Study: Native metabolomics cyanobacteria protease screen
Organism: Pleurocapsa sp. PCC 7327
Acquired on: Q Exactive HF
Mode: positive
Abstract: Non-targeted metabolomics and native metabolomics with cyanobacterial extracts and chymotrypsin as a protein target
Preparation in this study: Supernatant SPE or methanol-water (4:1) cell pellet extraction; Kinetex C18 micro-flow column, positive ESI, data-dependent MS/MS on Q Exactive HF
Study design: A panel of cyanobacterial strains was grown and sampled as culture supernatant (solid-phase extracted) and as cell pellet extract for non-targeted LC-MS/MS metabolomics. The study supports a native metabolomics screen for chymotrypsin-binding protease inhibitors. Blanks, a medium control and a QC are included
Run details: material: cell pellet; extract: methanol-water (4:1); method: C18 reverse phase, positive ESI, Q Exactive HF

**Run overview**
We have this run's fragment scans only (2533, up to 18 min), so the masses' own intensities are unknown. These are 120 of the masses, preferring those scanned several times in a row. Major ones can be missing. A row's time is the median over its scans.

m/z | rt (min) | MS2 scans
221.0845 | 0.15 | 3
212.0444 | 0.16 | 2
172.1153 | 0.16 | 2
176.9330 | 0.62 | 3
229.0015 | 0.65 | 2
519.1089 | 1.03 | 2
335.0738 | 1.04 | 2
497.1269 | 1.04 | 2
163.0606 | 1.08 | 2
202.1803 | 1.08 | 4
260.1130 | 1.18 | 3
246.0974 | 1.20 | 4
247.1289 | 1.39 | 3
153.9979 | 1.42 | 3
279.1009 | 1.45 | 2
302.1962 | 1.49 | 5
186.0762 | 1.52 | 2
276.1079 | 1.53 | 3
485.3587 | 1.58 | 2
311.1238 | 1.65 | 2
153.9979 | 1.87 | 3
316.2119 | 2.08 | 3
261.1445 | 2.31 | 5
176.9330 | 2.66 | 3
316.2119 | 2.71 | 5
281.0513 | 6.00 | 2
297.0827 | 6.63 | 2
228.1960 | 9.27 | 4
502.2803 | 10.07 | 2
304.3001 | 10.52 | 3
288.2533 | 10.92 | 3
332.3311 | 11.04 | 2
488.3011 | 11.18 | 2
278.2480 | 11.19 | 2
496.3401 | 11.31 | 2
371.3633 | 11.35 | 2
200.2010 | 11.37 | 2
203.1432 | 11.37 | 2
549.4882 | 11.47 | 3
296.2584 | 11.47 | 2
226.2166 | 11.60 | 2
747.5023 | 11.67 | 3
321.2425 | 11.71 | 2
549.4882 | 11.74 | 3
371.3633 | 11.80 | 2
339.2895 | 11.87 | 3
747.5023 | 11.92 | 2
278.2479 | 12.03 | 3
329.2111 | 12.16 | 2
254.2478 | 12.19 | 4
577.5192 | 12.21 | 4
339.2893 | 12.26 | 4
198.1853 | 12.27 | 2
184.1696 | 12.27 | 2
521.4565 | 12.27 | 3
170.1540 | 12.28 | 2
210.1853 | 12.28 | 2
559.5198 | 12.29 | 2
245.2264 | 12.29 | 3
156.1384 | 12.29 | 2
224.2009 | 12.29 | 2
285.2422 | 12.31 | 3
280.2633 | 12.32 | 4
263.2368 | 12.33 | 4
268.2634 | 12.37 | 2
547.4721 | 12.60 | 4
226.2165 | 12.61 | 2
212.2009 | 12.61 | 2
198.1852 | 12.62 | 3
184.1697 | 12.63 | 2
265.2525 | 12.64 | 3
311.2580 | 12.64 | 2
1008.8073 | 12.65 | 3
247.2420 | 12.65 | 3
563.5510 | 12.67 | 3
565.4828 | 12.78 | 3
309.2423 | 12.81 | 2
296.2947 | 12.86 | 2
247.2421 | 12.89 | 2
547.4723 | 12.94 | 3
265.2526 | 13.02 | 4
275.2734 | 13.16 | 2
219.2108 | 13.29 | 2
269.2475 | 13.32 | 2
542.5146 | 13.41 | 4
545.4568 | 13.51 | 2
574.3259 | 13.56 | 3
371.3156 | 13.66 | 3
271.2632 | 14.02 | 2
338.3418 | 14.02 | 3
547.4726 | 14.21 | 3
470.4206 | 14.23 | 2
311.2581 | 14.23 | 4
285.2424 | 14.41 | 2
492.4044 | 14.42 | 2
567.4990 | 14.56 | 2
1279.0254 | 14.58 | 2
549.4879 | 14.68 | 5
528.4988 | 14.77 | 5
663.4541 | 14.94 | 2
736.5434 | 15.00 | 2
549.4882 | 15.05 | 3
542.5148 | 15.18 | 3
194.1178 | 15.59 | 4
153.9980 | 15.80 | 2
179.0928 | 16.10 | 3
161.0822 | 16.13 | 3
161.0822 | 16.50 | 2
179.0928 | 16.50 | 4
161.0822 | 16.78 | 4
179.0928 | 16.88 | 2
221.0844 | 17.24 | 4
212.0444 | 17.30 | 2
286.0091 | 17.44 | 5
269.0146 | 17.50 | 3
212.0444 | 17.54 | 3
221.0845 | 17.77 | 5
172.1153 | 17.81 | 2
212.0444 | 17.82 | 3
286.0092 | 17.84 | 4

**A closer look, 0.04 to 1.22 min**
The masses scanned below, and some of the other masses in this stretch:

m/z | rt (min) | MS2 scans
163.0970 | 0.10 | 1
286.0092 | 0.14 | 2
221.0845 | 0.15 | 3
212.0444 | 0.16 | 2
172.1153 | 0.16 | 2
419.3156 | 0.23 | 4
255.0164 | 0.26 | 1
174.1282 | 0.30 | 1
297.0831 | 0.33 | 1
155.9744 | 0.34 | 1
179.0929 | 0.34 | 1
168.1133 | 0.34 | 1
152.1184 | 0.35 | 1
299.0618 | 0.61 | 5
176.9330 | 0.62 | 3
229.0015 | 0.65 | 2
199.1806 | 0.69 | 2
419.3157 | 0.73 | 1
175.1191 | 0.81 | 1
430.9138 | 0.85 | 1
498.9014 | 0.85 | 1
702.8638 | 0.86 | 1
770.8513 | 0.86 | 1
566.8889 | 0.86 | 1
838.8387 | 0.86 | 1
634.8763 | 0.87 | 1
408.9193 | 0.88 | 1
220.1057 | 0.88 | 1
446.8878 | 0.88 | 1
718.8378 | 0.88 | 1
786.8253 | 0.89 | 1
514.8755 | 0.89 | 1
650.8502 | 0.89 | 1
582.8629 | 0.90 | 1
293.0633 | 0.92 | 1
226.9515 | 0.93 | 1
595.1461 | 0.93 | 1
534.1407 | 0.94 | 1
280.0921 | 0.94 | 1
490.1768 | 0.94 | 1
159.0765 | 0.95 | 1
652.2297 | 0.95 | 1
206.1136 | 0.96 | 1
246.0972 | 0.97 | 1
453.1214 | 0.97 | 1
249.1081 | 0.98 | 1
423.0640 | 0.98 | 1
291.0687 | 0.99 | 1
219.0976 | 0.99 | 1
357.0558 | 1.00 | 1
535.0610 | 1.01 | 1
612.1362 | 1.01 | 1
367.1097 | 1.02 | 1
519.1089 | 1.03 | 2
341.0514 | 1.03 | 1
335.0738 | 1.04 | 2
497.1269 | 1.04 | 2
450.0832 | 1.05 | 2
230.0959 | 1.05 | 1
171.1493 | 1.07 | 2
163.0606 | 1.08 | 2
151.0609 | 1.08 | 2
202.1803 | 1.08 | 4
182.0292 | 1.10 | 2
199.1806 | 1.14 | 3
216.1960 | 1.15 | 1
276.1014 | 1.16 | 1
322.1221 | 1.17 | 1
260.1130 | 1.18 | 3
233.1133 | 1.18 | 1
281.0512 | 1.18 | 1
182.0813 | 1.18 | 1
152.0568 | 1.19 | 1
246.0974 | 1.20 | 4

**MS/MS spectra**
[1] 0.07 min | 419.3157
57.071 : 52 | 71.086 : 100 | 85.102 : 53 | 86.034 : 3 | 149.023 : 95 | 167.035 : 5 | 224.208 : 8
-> Level 4: C26H43O4+.
Assigned peaks: 167.035 C8H7O4+ | 149.023 C8H5O3+ | 85.102 C6H13+ | 71.086 C5H11+ | 57.071 C4H9+

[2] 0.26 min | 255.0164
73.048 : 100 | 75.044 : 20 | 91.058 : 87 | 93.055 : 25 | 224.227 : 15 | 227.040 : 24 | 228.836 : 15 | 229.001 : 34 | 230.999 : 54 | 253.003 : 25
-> Small ions: 93.055 C3H9O3+, 75.044 C3H7O2+.

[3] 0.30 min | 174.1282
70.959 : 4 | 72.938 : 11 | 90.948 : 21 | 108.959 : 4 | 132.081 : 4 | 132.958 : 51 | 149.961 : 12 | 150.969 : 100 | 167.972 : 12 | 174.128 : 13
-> Ion formula C12H16N+; adduct and structure open. Much of the strong signal is not assigned to this ion.

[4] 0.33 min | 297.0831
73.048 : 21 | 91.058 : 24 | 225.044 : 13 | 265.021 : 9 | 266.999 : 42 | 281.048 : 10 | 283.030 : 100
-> Likely iron adduct ion: FeC10H25O4S+. Confidence 0.68.

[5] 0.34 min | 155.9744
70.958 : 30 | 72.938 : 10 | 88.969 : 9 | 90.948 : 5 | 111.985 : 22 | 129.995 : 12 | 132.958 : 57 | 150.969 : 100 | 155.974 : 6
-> Reads as inorganic or metal-containing ion. Confidence 0.80.

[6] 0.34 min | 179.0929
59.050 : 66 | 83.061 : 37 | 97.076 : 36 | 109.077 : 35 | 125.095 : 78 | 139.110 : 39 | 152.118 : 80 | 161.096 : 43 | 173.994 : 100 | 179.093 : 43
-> Ion formula C8H11N4O+; adduct and structure open. A better scan would help confirm this.

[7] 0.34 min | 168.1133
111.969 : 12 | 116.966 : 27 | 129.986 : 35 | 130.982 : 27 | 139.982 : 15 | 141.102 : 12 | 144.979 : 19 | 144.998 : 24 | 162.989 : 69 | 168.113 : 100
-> Ion formula probably C8H14N3O+. The call may need more than this one scan. Much of the strong signal is not assigned to this ion.

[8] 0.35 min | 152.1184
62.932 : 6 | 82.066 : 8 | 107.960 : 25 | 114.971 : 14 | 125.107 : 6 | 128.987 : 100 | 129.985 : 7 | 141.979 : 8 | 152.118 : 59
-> Ion formula C8H14N3+; adduct and structure open. A better scan would help confirm this. Much of the strong signal is not assigned to this ion.

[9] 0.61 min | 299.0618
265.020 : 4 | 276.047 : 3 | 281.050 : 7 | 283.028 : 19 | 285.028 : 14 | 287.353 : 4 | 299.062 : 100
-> Reads as metal adduct ion. Confidence 0.52.

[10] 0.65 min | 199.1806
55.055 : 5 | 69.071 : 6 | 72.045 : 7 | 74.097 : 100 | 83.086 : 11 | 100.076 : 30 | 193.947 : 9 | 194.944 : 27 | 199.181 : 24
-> C11H23N2O+; most likely C11H22N2O as [M+H]+. No structure assigned. Confidence 0.94. Class: Organic carbonic acids and derivatives.
Structure candidates for C11H22N2O [M+H]+, most likely first: 3-cyclohexyl-1,1-diethylurea, CCN(CC)C(=O)NC1CCCCC1 20% | none of these 80%
Assigned peaks: 199.181 C11H23N2O+ precursor | 100.076 C5H10NO+ (C6H13N lost) | 83.086 C6H11+ (C5H12N2O lost) | 74.097 C4H12N+ (C7H11NO lost) | 72.045 C3H6NO+ (C8H17N lost) | 69.071 C5H9+ (C6H14N2O lost) | 55.055 C4H7+ (C7H16N2O lost)

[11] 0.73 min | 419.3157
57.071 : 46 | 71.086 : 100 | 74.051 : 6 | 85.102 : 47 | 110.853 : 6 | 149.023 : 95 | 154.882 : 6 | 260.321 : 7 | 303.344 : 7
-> Level 4: C26H42O4 | [M+H]+.
Assigned peaks: 149.023 C8H5O3+ | 85.102 C6H13+ | 71.086 C5H11+ | 57.071 C4H9+

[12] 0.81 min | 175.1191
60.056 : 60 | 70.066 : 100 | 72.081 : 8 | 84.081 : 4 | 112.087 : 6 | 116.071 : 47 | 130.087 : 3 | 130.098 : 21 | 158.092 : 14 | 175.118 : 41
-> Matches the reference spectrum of Arginine. Formula C6H14N4O2, ion [M+H]+, structure N=C(N)NCCCC(N)C(=O)O. Belongs to Organic acids and derivatives / Carboxylic acids and derivatives.
Assigned peaks: 175.118 C6H15N4O2+ precursor | 158.092 C6H12N3O2+ (NH3 lost) | 130.098 C5H12N3O+ (CH3NO lost) | 116.071 C5H10NO2+ from *CCCC(N)C(=O)O | 112.087 C5H10N3+ (CH5NO2 lost) | 72.081 C4H10N+ (C2H5N3O2 lost) | 70.066 C4H8N+ (C2H7N3O2 lost)

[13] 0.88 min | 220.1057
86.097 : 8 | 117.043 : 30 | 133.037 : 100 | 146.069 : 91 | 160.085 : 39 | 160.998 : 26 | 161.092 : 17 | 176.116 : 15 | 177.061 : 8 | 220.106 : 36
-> C9H15N3NaO2+; most likely C9H15N3O2 as [M+Na]+. No structure assigned. Confidence 0.98. Class: Carboxylic acids and derivatives.
Structure candidates for C9H15N3O2 [M+Na]+, most likely first: Hercynine, C[N+](C)(C)C(Cc1cnc[nH]1)C(=O)[O-] 35% | 2-[ethyl(methyl)amino]-3-(1H-imidazol-5-yl)propanoic acid, CCN(C)C(Cc1cnc[nH]1)C(=O)O 10% | none of these 55%
Assigned peaks: 220.106 C9H15N3NaO2+ precursor | 176.116 C8H15N3Na+ (CO2 lost) | 160.085 C7H11N3Na+ (C2H4O2 lost) | 146.069 C6H9N3Na+ (C3H6O2 lost) | 133.037 C5H6N2NaO+ (C4H9NO lost) | 117.043 C5H6N2Na+ (C4H9NO2 lost) | 86.097 C5H12N+ (C4H3N2NaO2 lost)

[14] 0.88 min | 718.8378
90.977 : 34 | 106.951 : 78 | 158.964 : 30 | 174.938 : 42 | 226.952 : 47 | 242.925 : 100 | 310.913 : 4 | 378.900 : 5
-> Likely salt cluster ion: C10H10O20Na10K+. Confidence 0.83.

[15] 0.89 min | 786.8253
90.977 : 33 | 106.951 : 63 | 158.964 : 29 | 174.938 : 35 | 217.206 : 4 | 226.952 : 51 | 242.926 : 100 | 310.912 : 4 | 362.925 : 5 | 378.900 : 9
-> Likely salt cluster ion: C11H7O18F6Na9K+. Confidence 0.91.

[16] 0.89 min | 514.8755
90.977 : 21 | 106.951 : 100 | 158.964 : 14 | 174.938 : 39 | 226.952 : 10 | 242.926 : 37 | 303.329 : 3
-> Reads as inorganic or metal-containing ion. Confidence 0.80.

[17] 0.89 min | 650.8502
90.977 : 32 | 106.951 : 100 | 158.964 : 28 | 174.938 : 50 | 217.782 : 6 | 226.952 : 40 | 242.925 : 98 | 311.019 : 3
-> Reads as inorganic or metal-containing ion. Confidence 0.80.

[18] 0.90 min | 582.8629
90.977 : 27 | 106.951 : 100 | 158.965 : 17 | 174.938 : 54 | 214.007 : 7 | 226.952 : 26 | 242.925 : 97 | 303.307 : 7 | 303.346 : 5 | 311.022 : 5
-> Reads as inorganic or metal-containing ion. Confidence 0.80.

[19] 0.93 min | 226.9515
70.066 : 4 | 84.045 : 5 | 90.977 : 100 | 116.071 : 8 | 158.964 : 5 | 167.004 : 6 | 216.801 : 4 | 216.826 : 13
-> Reads as salt cluster ion. Confidence 0.97.

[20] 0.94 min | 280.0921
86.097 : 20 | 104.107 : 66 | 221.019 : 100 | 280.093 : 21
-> Glycero-3-phosphocholine, C[N+](C)(C)CCOP(=O)([O-])OCC(O)CO; C8H20NO6P, [M+Na]+. No standard was run. Confidence 0.98. Class: Glycerophospholipids.
Structure candidates for C8H20NO6P [M+Na]+, most likely first: Glycero-3-phosphocholine, C[N+](C)(C)CCOP(=O)([O-])OCC(O)CO 98% | none of these 2%
Assigned peaks: 280.093 C8H20NNaO6P+ precursor | 221.019 C5H11NaO6P+ from *CCOP(=O)([O-])OCC(O)CO | 104.107 C5H14NO+ choline | 86.097 C5H12N+ (C3H8NaO6P lost)

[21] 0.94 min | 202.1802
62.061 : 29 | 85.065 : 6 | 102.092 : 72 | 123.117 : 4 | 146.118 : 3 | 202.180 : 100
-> [M+H]+ of 4-Hydroxy-1-(2-hydroxyethyl)-2,2,6,6-tetramethylpiperidine (C11H23NO2); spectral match. CC1(C)CC(O)CC(C)(C)N1CCO.
Assigned peaks: 202.180 C11H24NO2+ precursor | 146.118 C7H16NO2+ (C4H8 lost) | 123.117 C9H15+ | 102.092 C5H12NO+ (C6H12O lost) | 85.065 C5H9O+ (C6H15NO lost) | 62.061 C2H8NO+ (C9H16O lost)

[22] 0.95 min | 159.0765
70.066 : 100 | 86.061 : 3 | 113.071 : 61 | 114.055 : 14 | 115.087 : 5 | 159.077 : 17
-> Ion formula C6H11N2O3+; adduct and structure open. Confidence 1.00. Class: Carboxylic acids and derivatives. Possibly formed in the source.
Assigned peaks: 159.077 C6H11N2O3+ precursor | 115.087 C5H11N2O+ (CO2 lost) | 114.055 C5H8NO2+ (CH3NO lost) | 113.071 C5H9N2O+ (CH2O2 lost) | 70.066 C4H8N+ (C2H3NO3 lost)

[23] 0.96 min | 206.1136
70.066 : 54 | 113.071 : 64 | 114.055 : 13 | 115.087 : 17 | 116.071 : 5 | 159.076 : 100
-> C7H16N3O4+; most likely C7H15N3O4 as [M+H]+. No structure assigned. Confidence 0.95. Class: Carboxylic acids and derivatives.
Assigned peaks: 159.076 C6H11N2O3+ (CH5NO lost) | 116.071 C5H10NO2+ (C2H6N2O2 lost) | 115.087 C5H11N2O+ (C2H5NO3 lost) | 114.055 C5H8NO2+ (C2H8N2O2 lost) | 113.071 C5H9N2O+ (C2H7NO3 lost) | 70.066 C4H8N+ (C3H8N2O4 lost)

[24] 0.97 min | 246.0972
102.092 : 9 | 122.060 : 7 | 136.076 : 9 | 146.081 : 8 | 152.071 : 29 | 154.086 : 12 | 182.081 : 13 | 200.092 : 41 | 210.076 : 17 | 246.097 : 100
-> Tentatively Mycosporine glycine, COC1=C(NCC(=O)O)CC(O)(CO)CC1=O (C10H15NO6, [M+H]+). Confidence 0.53. Class: Carboxylic acids and derivatives.
Structure candidates for C10H15NO6 [M+H]+, most likely first: Mycosporine glycine, COC1=C(NCC(=O)O)CC(O)(CO)CC1=O 53% | none of these 47%
Assigned peaks: 246.097 C10H16NO6+ precursor | 210.076 C10H12NO4+ (2 H2O lost) | 200.092 C9H14NO4+ (CH2O2 lost) | 182.081 C9H12NO3+ (CH2O2 + H2O lost) | 154.086 C8H12NO2+ (C2H4O4 lost) | 152.071 C8H10NO2+ (C2H6O4 lost) | 146.081 C6H12NO3+ (C4H4O3 lost) | 136.076 C8H10NO+ (C2H6O5 lost) | 122.060 C7H8NO+ (C3H8O5 lost) | 102.092 C5H12NO+ (C5H4O5 lost)

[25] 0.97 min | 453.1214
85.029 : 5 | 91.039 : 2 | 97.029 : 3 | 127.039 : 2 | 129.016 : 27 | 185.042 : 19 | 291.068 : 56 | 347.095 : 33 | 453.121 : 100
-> C15H26NaO14+; most likely C15H26O14 as [M+Na]+. No structure assigned.

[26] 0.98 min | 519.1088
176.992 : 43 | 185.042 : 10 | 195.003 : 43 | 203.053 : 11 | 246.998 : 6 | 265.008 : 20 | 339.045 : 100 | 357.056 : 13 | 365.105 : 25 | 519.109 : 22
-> C15H29NaO16P+; most likely C15H29O16P as [M+Na]+. No structure assigned.

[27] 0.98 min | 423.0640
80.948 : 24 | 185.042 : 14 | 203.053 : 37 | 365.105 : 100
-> Reads as metal adduct ion. Confidence 0.55.

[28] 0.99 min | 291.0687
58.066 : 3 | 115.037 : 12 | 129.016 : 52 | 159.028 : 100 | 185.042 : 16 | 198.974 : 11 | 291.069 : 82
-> C9H16NaO9+; most likely C9H16O9 as [M+Na]+. No structure assigned. A better scan would help confirm this. Confidence 0.92.
Structure candidates for C9H16O9 [M+Na]+, most likely first: O=C(O)C1OC(OCC(O)CO)C(O)C(O)C1O (in silico) 8% | O=C(O)C1OC(OC(CO)CO)C(O)C(O)C1O (in silico) 8% | none of these 84%
Assigned peaks: 291.069 C9H16NaO9+ precursor | 185.042 C6H10NaO5+ (C3H6O4 lost) | 159.028 C4H8NaO5+ (C5H8O4 lost) | 129.016 C3H6NaO4+ (C6H10O5 lost) | 115.037 C3H8NaO3+ (C6H8O6 lost)

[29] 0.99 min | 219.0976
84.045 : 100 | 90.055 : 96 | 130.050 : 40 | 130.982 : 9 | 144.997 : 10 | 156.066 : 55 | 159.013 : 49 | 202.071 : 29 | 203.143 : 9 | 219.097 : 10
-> [M+H]+ of C8H14N2O5. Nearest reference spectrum Gamma-Glutamylalanine, CC(NC(=O)CCC(N)C(=O)O)C(=O)O; the fit is partial, so an isomer is as likely. Compound class: Organic acids and derivatives > Carboxylic acids and derivatives.
Assigned peaks: 219.097 C8H15N2O5+ precursor | 202.071 C8H12NO5+ (NH3 lost) | 156.066 C7H10NO3+ (CH5NO2 lost) | 130.050 C5H8NO3+ (C3H7NO2 lost) | 90.055 C3H8NO2+ (C5H7NO3 lost) | 84.045 C4H6NO+ (C4H9NO4 lost)

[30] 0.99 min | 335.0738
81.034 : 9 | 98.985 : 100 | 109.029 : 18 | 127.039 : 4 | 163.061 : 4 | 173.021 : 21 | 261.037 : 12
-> C9H20O11P+; most likely C9H19O11P as [M+H]+. No structure assigned. Confidence 1.00. Class: Glycerophospholipids.
Structure candidates for C9H19O11P [M+H]+, most likely first: Glycerylphosphoinositol, O=P(O)(OCC(O)CO)OC1C(O)C(O)C(O)C(O)C1O 39% | O=P(O)(OCC(O)CO)OC1OC(CO)C(O)C(O)C1O 4% | O=P(O)(OC(CO)CO)OC1C(O)C(O)C(O)C(O)C1O (in silico) 3% | none of these 54%
Assigned peaks: 261.037 C6H14O9P+ (C3H6O2 lost) | 173.021 C3H10O6P+ (C6H10O5 lost) | 163.061 C6H11O5+ (C3H9O6P lost) | 109.029 C6H5O2+ | 98.985 H4O4P+ | 81.034 C5H5O+

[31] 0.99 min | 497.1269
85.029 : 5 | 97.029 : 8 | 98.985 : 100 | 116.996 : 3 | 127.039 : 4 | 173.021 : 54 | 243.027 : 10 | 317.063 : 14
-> Appears at about the same time as scan 26, and the two masses fit one molecule, C15H29O16P, as [M+Na]+ there and [M+H]+ here. That would make the ion C15H30O16P+.
Assigned peaks: 317.063 C9H18O10P+ (C6H12O6 lost) | 243.027 C6H12O8P+ | 173.021 C3H10O6P+ | 127.039 C6H7O3+ | 98.985 H4O4P+ | 97.029 C5H5O2+ | 85.029 C4H5O2+

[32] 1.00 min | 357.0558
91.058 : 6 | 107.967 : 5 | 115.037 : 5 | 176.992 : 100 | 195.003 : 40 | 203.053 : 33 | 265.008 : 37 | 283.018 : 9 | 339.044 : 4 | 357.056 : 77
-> Elutes with scan 30, and together they fit one molecule, C9H19O11P, as [M+H]+ there and [M+Na]+ here. So this ion is probably C9H19NaO11P+.
Structure candidates for C9H19O11P [M+Na]+, most likely first: Glycerylphosphoinositol, O=P(O)(OCC(O)CO)OC1C(O)C(O)C(O)C(O)C1O 40% | O=P(O)(OC(CO)CO)OC1C(O)C(O)C(O)C(O)C1O (in silico) 5% | O=P(O)(OCC(O)CO)OC1OC(CO)C(O)C(O)C1O 4% | none of these 51%
Assigned peaks: 357.056 C9H19NaO11P+ precursor | 203.053 C6H12NaO6+ (C3H7O5P lost) | 195.003 C3H9NaO6P+ (C6H10O5 lost) | 176.992 C3H7NaO5P+ (C6H12O6 lost) | 115.037 C3H8NaO3+

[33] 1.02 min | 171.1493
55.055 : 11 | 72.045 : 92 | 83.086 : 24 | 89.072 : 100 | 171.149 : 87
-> C9H19N2O+; most likely C9H18N2O as [M+H]+. No structure assigned. Confidence 0.90.
Structure candidates for C9H18N2O [M+H]+, most likely first: 3-Cyclohexyl-1,1-dimethylurea, CN(C)C(=O)NC1CCCCC1 28% | none of these 72%
Assigned peaks: 171.149 C9H19N2O+ precursor | 89.072 C3H9N2O+ (C6H10 lost) | 83.086 C6H11+ (C3H8N2O lost) | 72.045 C3H6NO+ (C6H13N lost) | 55.055 C4H7+ (C5H12N2O lost)

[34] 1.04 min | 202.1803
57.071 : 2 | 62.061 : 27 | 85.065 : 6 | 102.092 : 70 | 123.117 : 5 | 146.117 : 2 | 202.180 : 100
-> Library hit: 4-Hydroxy-1-(2-hydroxyethyl)-2,2,6,6-tetramethylpiperidine; C11H23NO2; [M+H]+; CC1(C)CC(O)CC(C)(C)N1CCO.
Assigned peaks: 202.180 C11H24NO2+ precursor | 146.117 C7H16NO2+ (C4H8 lost) | 123.117 C9H15+ | 102.092 C5H12NO+ (C6H12O lost) | 85.065 C5H9O+ (C6H15NO lost) | 62.061 C2H8NO+ (C9H16O lost)

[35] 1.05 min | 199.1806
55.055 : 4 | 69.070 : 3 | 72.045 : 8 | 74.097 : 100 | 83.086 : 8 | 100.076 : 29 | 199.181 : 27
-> C11H23N2O+; most likely C11H22N2O as [M+H]+. No structure assigned. Confidence 0.96. Class: Organic carbonic acids and derivatives.
Structure candidates for C11H22N2O [M+H]+, most likely first: 3-cyclohexyl-1,1-diethylurea, CCN(CC)C(=O)NC1CCCCC1 20% | none of these 80%
Assigned peaks: 199.181 C11H23N2O+ precursor | 100.076 C5H10NO+ (C6H13N lost) | 83.086 C6H11+ (C5H12N2O lost) | 74.097 C4H12N+ (C7H11NO lost) | 72.045 C3H6NO+ (C8H17N lost) | 55.055 C4H7+ (C7H16N2O lost)

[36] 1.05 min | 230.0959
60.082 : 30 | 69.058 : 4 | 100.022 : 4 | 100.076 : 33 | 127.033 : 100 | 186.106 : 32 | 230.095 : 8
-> Ergothioneine, C9H16N3O2S, [M]+, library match (level 2). SMILES C[N+](C)(C)C(Cc1c[nH]c(=S)[nH]1)C(=O)O A positional isomer or stereoisomer could give the same spectrum. Compound class: Organic acids and derivatives / Carboxylic acids and derivatives.
Assigned peaks: 230.095 C9H16N3O2S+ precursor | 186.106 C8H16N3S+ (CO2 lost) | 127.033 C5H7N2S+ (C4H9NO2 lost) | 100.022 C4H6NS+ (C5H10N2O2 lost) | 60.082 C3H10N+ protonated trimethylamine

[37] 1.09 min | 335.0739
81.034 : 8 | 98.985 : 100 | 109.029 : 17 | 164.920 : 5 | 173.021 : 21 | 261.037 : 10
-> C9H20O11P+; most likely C9H19O11P as [M+H]+. No structure assigned. Confidence 1.00. Class: Glycerophospholipids.
Structure candidates for C9H19O11P [M+H]+, most likely first: Glycerylphosphoinositol, O=P(O)(OCC(O)CO)OC1C(O)C(O)C(O)C(O)C1O 39% | O=P(O)(OCC(O)CO)OC1OC(CO)C(O)C(O)C1O 4% | O=P(O)(OC(CO)CO)OC1C(O)C(O)C(O)C(O)C1O (in silico) 3% | none of these 54%
Assigned peaks: 261.037 C6H14O9P+ (C3H6O2 lost) | 173.021 C3H10O6P+ (C6H10O5 lost) | 109.029 C6H5O2+ | 98.985 H4O4P+ | 81.034 C5H5O+

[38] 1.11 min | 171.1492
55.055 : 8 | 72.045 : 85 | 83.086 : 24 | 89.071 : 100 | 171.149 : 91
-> C9H19N2O+; most likely C9H18N2O as [M+H]+. No structure assigned. Confidence 0.90.
Structure candidates for C9H18N2O [M+H]+, most likely first: 3-Cyclohexyl-1,1-dimethylurea, CN(C)C(=O)NC1CCCCC1 28% | none of these 72%
Assigned peaks: 171.149 C9H19N2O+ precursor | 89.071 C3H9N2O+ (C6H10 lost) | 83.086 C6H11+ (C3H8N2O lost) | 72.045 C3H6NO+ (C6H13N lost) | 55.055 C4H7+ (C5H12N2O lost)

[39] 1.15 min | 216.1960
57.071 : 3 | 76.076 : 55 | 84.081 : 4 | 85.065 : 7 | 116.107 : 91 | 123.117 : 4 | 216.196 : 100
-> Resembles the [M+H]+ spectrum of 4-Hydroxy-1-(2-hydroxyethyl)-2,2,6,6-tetramethylpiperidine (CC1(C)CC(O)CC(C)(C)N1CCO, m/z 202.1802); the precursor differs by +CH2. 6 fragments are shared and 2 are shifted. Likely C12H25NO2, observed as [M+H]+. Treat the relationship as a lead only.
Assigned peaks: 216.196 C12H26NO2+ precursor | 123.117 C9H15+ | 116.107 C6H14NO+ (C6H12O lost) | 85.065 C5H9O+ (C7H17NO lost) | 84.081 C5H10N+ (C7H16O2 lost) | 76.076 C3H10NO+ (C9H16O lost) | 57.071 C4H9+ (C8H17NO2 lost)

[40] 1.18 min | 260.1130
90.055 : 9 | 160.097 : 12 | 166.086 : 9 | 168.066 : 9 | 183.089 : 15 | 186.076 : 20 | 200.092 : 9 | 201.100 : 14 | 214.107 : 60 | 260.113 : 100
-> C11H18NO6+; most likely C11H17NO6 as [M+H]+. No structure assigned. Confidence 0.93.
Structure candidates for C11H17NO6 [M+H]+, most likely first: COC1=C(NC(C)C(=O)O)CC(O)(CO)CC1=O 25% | COC1=C(N(C)CC(=O)O)CC(O)(CO)CC1=O (in silico) 6% | none of these 69%
Assigned peaks: 260.113 C11H18NO6+ precursor | 214.107 C10H16NO4+ (CH2O2 lost) | 200.092 C9H14NO4+ (C2H4O2 lost) | 186.076 C8H12NO4+ (C3H6O2 lost) | 183.089 C9H13NO3+• | 168.066 C8H10NO3+ (C3H8O3 lost) | 166.086 C9H12NO2+ (C2H6O4 lost) | 160.097 C7H14NO3+ (C4H4O3 lost) | 90.055 C3H8NO2+ (C8H10O4 lost)

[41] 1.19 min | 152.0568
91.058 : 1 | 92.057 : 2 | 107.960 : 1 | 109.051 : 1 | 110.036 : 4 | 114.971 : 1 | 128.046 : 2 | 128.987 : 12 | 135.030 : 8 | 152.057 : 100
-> Ion formula C5H6N5O+; adduct and structure open.

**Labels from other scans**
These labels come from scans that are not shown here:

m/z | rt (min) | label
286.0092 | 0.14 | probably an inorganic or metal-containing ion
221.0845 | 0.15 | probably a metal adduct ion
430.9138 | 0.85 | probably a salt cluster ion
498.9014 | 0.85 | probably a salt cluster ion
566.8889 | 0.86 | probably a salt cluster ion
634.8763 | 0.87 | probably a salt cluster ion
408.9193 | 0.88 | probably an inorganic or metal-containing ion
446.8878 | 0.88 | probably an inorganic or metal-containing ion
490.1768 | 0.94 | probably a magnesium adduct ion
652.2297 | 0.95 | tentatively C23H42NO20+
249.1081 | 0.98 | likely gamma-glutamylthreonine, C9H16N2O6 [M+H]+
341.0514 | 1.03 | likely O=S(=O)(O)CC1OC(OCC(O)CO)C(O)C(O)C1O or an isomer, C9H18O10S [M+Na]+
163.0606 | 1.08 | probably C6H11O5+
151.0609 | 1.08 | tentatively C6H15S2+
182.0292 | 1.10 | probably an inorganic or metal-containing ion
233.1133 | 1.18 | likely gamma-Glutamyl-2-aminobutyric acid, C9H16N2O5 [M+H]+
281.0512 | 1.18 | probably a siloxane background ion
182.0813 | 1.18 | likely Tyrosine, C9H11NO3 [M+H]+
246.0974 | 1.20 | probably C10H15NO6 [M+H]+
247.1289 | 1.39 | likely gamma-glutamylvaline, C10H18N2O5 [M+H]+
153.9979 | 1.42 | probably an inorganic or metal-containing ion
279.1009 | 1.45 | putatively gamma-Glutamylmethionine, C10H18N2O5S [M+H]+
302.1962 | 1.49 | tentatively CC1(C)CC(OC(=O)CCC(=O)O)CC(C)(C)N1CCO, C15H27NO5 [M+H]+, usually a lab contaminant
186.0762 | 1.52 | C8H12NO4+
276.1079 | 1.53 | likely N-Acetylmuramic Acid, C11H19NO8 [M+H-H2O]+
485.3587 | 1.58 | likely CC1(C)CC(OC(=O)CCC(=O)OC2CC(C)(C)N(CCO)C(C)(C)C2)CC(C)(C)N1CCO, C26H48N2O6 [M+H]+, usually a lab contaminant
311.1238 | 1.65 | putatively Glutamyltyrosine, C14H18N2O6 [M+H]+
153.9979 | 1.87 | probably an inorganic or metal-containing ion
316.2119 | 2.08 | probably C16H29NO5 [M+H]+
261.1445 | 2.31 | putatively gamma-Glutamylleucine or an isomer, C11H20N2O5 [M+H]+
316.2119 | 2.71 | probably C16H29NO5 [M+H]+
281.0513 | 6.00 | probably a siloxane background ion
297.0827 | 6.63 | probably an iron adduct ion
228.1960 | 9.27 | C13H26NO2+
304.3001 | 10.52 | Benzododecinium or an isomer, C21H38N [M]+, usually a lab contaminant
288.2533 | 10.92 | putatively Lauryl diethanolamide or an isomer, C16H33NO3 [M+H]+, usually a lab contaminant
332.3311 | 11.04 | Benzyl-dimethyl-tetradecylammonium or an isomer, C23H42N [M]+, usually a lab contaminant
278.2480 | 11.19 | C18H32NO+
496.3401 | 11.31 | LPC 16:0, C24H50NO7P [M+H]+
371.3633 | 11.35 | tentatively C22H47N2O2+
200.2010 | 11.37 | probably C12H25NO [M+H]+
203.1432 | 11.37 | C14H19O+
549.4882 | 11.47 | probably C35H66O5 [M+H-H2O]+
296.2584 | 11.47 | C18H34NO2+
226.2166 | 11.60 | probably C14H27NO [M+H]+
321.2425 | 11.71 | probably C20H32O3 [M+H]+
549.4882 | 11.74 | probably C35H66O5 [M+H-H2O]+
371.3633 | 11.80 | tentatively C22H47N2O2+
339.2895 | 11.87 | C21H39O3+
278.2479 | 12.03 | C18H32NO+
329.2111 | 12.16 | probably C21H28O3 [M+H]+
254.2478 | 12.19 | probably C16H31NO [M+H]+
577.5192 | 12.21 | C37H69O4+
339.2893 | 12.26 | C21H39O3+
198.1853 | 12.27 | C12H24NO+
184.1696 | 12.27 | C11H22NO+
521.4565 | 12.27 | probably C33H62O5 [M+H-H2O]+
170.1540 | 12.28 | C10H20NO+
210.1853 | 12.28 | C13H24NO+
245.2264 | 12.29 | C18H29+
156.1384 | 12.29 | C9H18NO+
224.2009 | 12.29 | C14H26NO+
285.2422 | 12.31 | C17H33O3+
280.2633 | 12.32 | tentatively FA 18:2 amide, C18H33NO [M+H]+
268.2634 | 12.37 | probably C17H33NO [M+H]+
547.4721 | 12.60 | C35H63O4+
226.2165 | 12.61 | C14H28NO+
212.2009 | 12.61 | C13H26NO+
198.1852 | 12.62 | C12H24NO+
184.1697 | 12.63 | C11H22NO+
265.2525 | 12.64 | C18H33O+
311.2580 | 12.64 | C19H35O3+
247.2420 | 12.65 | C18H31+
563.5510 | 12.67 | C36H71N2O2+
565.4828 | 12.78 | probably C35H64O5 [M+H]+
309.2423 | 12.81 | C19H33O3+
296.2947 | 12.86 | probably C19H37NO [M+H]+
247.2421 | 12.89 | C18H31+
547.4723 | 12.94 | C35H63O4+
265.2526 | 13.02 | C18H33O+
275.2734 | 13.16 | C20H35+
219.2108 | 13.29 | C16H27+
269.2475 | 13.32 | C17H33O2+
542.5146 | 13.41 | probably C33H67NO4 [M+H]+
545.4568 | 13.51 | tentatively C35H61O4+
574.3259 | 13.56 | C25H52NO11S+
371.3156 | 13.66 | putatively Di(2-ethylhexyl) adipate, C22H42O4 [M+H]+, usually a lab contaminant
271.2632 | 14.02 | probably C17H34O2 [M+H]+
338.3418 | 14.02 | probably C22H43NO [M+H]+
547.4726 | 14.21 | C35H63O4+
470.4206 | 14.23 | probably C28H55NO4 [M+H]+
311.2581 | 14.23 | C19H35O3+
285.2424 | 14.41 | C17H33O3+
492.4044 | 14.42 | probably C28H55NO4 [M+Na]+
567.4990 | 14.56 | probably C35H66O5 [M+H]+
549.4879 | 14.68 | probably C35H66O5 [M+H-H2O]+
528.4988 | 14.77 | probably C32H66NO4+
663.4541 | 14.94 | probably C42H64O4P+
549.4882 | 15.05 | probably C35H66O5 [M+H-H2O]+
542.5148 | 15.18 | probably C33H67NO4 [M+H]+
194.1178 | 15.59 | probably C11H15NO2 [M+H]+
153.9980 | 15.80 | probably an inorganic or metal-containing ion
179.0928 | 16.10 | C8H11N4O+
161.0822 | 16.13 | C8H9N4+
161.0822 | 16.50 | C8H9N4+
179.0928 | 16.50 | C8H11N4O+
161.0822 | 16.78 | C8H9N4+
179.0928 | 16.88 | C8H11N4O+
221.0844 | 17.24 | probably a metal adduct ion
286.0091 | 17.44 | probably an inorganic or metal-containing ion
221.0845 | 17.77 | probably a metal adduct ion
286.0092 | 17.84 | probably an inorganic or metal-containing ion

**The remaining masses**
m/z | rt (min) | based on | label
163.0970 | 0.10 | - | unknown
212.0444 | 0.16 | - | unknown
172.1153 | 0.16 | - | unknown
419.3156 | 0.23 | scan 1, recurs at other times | C26H43O4+ (perhaps background, or a peak's tail)
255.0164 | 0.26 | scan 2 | unknown
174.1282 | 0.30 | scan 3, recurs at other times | probably C12H16N+ (the spectrum may be mixed) (perhaps background, or a peak's tail)
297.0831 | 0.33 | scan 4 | probably an iron adduct ion
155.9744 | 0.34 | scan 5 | probably an inorganic or metal-containing ion
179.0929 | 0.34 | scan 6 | probably C8H11N4O+
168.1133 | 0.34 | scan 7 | tentatively C8H14N3O+ (the spectrum may be mixed)
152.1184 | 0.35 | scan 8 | probably C8H14N3+ (the spectrum may be mixed)
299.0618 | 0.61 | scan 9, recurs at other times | probably a metal adduct ion (perhaps background, or a peak's tail)
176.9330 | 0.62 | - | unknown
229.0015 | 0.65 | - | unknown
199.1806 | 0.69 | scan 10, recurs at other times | probably C11H22N2O [M+H]+ (perhaps background, or a peak's tail)
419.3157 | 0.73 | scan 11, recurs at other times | probably C26H42O4 [M+H]+ (perhaps background, or a peak's tail)
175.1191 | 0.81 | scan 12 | putatively Arginine, C6H14N4O2 [M+H]+
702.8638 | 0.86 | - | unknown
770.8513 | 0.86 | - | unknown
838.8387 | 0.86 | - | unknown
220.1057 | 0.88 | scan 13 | probably C9H15N3O2 [M+Na]+
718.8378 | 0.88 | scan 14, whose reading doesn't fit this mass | unknown
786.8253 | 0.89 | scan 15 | probably a salt cluster ion
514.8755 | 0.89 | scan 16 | probably an inorganic or metal-containing ion
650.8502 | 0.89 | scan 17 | probably an inorganic or metal-containing ion
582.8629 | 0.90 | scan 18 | probably an inorganic or metal-containing ion
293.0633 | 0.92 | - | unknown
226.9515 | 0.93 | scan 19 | probably a salt cluster ion
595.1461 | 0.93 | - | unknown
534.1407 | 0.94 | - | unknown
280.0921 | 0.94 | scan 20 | Glycero-3-phosphocholine, C8H20NO6P [M+Na]+
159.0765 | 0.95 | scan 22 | C6H11N2O3+
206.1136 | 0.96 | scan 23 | probably C7H15N3O4 [M+H]+
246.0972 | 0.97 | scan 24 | tentatively Mycosporine glycine, C10H15NO6 [M+H]+
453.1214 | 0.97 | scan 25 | probably C15H26O14 [M+Na]+
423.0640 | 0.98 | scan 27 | probably a metal adduct ion
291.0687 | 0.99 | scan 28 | probably C9H16O9 [M+Na]+
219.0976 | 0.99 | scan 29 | tentatively Gamma-Glutamylalanine or an isomer, C8H14N2O5 [M+H]+
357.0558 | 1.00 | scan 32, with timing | probably [M+Na]+ of the molecule that gives 335.0738 (C9H19O11P)
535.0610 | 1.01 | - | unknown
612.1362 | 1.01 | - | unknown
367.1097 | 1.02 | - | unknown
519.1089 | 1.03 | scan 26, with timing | probably [M+Na]+ of the molecule that gives 497.1269 (C15H29O16P)
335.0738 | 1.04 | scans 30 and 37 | probably C9H19O11P [M+H]+
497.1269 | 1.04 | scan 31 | probably C15H29O16P [M+H]+
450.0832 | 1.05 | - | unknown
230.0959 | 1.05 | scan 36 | putatively Ergothioneine, C9H16N3O2S [M]+
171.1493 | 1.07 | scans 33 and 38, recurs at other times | probably C9H18N2O [M+H]+ (perhaps background, or a peak's tail)
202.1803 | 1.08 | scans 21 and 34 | putatively 4-Hydroxy-1-(2-hydroxyethyl)-2,2,6,6-tetramethylpiperidine, C11H23NO2 [M+H]+, usually a lab contaminant
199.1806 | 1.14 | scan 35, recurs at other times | probably C11H22N2O [M+H]+ (perhaps background, or a peak's tail)
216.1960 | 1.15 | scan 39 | probably C12H25NO2 [M+H]+
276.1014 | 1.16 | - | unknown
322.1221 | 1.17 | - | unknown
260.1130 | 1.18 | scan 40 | probably C11H17NO6 [M+H]+
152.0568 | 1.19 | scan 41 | probably C5H6N5O+
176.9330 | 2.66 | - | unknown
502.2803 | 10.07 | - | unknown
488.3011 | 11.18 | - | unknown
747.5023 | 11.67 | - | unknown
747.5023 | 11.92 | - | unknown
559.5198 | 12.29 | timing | probably [2M+H]+ of the molecule that gives 280.2633 (tentatively FA 18:2 amide)
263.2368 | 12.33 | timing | probably [M+H-NH3]+ of the molecule that gives 280.2633 (tentatively FA 18:2 amide)
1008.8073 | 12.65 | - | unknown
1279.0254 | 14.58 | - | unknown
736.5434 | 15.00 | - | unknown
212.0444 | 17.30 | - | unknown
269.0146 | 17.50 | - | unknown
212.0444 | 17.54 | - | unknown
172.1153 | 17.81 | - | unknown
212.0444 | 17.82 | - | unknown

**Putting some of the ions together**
- At 1.04 min, 2 masses probably come from one molecule, C9H19O11P: 335.0738 [M+H]+ and 357.0558 [M+Na]+.
- At 1.04 min, 2 masses probably come from one molecule, C15H29O16P: 497.1269 [M+H]+ and 519.1089 [M+Na]+.
- At 12.32 min, 3 masses probably come from one molecule, tentatively FA 18:2 amide (C18H33NO): 280.2633 [M+H]+, 559.5198 [2M+H]+ and 263.2368 [M+H-NH3]+.